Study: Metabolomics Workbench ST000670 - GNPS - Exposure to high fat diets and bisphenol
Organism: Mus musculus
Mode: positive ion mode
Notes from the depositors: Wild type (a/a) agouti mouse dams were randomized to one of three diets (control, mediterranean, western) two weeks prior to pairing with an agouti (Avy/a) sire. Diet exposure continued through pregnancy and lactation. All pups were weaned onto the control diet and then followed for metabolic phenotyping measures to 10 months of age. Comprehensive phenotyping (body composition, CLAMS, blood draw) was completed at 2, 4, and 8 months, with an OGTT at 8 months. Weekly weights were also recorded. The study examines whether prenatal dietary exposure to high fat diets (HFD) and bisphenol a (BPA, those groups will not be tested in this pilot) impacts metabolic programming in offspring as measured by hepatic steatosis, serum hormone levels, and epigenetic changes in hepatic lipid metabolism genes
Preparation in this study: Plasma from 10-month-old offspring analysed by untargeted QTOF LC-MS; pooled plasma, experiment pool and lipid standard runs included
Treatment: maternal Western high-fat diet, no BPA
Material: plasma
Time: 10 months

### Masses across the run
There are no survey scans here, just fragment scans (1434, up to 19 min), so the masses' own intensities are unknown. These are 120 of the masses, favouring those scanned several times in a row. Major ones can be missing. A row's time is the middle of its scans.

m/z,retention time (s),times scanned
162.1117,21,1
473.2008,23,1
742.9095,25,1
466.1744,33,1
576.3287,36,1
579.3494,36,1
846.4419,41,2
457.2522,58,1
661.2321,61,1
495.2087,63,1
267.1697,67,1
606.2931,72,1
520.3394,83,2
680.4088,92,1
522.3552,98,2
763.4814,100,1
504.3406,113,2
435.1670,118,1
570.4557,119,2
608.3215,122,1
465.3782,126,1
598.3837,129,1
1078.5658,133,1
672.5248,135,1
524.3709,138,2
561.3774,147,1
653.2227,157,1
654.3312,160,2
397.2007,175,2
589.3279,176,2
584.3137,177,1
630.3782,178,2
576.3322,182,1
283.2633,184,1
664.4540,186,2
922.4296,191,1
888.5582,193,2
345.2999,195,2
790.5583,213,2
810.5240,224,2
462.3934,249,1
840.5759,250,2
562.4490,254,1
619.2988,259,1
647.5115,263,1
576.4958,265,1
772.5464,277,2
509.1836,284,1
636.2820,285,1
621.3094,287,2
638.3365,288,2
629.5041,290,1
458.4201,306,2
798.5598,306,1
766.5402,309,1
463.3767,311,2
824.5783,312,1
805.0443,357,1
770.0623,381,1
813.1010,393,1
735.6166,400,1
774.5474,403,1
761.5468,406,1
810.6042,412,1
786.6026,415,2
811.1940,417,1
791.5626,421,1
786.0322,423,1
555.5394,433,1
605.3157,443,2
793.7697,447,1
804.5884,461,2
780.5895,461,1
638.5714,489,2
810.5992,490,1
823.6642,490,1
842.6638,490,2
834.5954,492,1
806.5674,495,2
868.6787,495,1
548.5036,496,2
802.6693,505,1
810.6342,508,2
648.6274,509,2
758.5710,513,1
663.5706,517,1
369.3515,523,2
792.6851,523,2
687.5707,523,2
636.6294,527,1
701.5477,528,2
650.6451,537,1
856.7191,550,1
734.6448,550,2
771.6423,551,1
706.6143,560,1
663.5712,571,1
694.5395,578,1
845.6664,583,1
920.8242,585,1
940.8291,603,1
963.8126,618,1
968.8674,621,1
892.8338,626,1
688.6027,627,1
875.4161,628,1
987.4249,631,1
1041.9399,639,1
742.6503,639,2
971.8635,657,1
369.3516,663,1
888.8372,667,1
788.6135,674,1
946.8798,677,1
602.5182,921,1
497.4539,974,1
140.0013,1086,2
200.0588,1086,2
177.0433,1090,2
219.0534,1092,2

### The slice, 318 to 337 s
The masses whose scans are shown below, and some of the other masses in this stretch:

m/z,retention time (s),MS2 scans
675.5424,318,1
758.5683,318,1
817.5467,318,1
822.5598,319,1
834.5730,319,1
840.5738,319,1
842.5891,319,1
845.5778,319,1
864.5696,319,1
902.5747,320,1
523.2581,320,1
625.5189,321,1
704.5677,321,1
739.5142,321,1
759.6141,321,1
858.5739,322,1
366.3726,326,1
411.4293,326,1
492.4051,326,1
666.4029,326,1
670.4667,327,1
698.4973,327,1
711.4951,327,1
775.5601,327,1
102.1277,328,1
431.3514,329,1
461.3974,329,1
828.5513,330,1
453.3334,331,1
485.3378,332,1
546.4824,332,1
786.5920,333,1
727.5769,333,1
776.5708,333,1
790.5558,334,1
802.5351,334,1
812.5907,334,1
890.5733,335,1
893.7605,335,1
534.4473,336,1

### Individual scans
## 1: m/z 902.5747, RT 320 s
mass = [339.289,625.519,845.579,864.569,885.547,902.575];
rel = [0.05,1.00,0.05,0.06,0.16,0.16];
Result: Level 3: PI 38:5 | C47H81O13P | [M+NH4]+.
Assigned peaks: 339.289 C21H39O3+; 885.547 C47H82O13P+ (loss of NH3); 902.575 precursor

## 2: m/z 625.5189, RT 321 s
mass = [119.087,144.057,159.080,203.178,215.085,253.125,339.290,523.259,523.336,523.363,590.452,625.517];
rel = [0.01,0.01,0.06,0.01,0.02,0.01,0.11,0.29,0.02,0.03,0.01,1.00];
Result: Likely siloxane background ion. A better scan would help confirm this. (p = 0.93)

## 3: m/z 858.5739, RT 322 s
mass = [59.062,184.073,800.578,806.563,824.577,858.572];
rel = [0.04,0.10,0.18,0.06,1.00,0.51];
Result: Best ion formula, uncertain: C50H76N5O7+. This ion alone may not settle the call. Some main peaks are unassigned, so the spectrum may be mixed.

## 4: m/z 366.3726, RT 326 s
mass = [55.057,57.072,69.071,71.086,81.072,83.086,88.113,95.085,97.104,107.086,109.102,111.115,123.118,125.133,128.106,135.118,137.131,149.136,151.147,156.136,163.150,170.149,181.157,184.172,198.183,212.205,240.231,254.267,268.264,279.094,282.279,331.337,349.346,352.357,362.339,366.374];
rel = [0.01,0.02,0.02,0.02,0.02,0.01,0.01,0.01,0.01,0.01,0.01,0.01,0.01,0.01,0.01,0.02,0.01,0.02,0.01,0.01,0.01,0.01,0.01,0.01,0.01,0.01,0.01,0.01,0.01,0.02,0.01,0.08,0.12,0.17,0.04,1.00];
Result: A weak lead: FA 24:1 amide, C24H47NO, [M+H]+. (p = 0.60).
Assigned peaks: 71.086 C5H11+; 83.086 C6H11+; 95.085 C7H11+; 107.086 C8H11+; 109.102 C8H13+; 123.118 C9H15+; 125.133 C9H17+; 135.118 C10H15+; 240.231 C15H30NO+ (loss of C9H18); 268.264 C17H34NO+ (loss of C7H14); 282.279 C18H36NO+ (loss of C6H12); 331.337 C24H43+ (loss of H2O + NH3); 349.346 C24H45O+ (loss of NH3); 352.357 C23H46NO+ (loss of CH2); 366.374 precursor

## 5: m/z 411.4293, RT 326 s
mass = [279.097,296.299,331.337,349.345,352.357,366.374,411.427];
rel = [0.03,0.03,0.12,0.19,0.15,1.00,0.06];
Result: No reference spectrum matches. Formula candidates: C26H55N2O+, score 0.19. Mass differences fit C2H7N to 366.374, C3H9N to 352.357.

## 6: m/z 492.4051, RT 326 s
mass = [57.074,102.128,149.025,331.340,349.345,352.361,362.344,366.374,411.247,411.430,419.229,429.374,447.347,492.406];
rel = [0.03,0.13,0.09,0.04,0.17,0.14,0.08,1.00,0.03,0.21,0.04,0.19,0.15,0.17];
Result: Best ion formula, uncertain: C30H54NO4+. This spectrum alone may not be enough to confirm it. (p = 0.68).
Assigned peaks: 149.025 C8H5O3+; 362.344 C24H44NO+ (loss of C6H10O3); 366.374 C24H48NO+ (loss of C6H6O3); 429.374 C29H49O2+ (loss of CH5NO2); 447.347 C28H47O4+ (loss of C2H7N); 492.406 precursor

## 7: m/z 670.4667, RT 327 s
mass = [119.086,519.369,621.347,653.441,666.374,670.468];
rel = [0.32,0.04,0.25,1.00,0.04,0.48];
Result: C40H64NO7+; most likely C40H60O7 as [M+NH4]+. No structure assigned. A better scan would help confirm this. (p = 0.74).
Assigned peaks: 119.086 C9H11+; 653.441 C40H61O7+ (loss of NH3); 670.468 precursor

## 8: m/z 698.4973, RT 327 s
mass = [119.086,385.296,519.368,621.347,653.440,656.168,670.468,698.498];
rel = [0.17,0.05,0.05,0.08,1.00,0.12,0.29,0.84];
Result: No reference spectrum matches. Formula candidates: C35H73NO10P+, score 0.41; C42H68NO7+, score 0.19; C40H69NNaO7+, score 0.08. Mass differences fit C2H4 to 670.468, C2H7N to 653.440. Small ions: 119.086 C9H11+.

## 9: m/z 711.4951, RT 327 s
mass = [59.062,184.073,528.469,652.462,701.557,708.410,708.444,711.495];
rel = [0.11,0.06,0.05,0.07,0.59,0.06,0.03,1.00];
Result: Best ion formula, uncertain: C42H67N2O7+. This ion alone may not settle the call.

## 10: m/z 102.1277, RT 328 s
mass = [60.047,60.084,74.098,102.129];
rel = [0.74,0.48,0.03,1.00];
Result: Best ion formula, uncertain: C6H16N+.

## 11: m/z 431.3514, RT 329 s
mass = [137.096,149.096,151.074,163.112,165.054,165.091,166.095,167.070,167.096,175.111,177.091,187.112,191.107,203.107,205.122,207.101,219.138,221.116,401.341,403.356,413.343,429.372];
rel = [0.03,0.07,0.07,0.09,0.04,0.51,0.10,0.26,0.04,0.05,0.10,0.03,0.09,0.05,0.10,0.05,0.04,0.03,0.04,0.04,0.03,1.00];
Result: Best ion formula, uncertain: C28H47O3+. A better scan would help confirm this.

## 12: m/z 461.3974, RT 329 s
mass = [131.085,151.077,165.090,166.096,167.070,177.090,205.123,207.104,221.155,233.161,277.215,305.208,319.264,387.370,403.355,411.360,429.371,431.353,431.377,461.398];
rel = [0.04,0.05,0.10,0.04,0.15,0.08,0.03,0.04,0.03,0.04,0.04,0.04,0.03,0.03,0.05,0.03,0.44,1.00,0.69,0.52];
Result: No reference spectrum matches. No formula scored well. Mass differences fit CH4O to 429.371. Small ions: 151.077 C9H11O2+.

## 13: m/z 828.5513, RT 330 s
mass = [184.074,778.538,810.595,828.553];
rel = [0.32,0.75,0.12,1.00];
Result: Best ion formula, uncertain: C48H79NO8P+. (p = 0.64).
Assigned peaks: 778.538 C44H77NO8P+ (loss of C4H2); 828.553 precursor

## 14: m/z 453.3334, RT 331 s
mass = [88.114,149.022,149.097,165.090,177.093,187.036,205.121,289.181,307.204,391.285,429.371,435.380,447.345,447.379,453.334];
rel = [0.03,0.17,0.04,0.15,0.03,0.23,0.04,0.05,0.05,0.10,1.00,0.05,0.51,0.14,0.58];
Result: Best ion formula, uncertain: C28H46NaO3+. This ion alone may not settle the call. Some main peaks are unassigned, so the spectrum may be mixed.

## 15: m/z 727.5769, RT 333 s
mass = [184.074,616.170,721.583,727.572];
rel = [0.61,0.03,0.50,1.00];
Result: Lipid: SM 36:3;O2 (C41H79N2O6P, [M+H]+).

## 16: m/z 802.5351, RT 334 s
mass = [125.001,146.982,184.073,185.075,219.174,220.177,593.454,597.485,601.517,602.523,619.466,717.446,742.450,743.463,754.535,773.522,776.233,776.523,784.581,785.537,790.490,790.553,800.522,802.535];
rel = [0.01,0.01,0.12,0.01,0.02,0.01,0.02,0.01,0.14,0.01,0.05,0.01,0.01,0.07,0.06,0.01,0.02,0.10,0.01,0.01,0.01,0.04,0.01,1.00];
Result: Likely the lipid PC 38:8 (C46H76NO8P, [M+H]+). (p = 0.71).
Assigned peaks: 219.174 C15H23O+; 601.517 C39H69O4+; 717.446 C41H66O8P+ (loss of C5H11N); 743.463 C43H68O8P+ (loss of C3H9N); 776.523 C44H75NO8P+ (loss of C2H2); 802.535 precursor

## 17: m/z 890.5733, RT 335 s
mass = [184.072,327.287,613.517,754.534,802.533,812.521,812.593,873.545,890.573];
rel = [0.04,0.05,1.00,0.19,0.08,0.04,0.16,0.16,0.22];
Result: Level 3: PI 37:4 | C46H81O13P | [M+NH4]+.
Assigned peaks: 613.517 C40H69O4+; 873.545 C46H82O13P+ (loss of NH3); 890.573 precursor

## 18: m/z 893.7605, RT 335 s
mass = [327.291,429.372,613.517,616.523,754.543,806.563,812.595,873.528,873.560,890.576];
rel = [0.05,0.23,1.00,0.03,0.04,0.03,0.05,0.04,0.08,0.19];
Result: Best ion formula, uncertain: C58H101O6+.
Assigned peaks: 327.291 C20H39O3+; 429.372 C29H49O2+; 613.517 C40H69O4+

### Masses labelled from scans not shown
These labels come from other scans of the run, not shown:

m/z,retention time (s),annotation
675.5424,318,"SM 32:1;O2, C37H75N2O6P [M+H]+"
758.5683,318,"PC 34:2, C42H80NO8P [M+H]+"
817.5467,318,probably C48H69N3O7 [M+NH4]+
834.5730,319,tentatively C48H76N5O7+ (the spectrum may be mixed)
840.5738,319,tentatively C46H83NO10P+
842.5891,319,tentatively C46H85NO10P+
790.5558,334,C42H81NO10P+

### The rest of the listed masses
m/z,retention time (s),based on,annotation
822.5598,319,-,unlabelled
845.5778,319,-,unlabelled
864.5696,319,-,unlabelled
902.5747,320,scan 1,"PI 38:5, C47H81O13P [M+NH4]+"
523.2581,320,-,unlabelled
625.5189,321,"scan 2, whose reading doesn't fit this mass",unlabelled
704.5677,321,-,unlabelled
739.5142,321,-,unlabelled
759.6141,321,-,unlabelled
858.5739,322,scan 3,tentatively C50H76N5O7+ (the spectrum may be mixed)
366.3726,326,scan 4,"tentatively FA 24:1 amide, C24H47NO [M+H]+, usually a lab contaminant"
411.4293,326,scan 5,unlabelled
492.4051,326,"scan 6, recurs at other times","tentatively C30H54NO4+ (perhaps background, or a peak's tail)"
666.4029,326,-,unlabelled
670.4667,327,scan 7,probably C40H60O7 [M+NH4]+
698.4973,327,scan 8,unlabelled
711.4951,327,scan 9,tentatively C42H67N2O7+
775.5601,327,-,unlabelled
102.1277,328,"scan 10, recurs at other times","tentatively C6H16N+ (perhaps background, or a peak's tail)"
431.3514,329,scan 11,tentatively C28H47O3+
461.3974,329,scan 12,unlabelled
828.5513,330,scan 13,tentatively C48H79NO8P+
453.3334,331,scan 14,tentatively C28H46NaO3+ (the spectrum may be mixed)
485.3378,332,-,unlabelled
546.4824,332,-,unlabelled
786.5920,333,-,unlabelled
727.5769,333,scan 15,"SM 36:3;O2, C41H79N2O6P [M+H]+"
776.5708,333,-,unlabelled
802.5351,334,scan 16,"likely PC 38:8, C46H76NO8P [M+H]+"
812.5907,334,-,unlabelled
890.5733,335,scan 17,"PI 37:4, C46H81O13P [M+NH4]+"
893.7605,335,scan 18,tentatively C58H101O6+
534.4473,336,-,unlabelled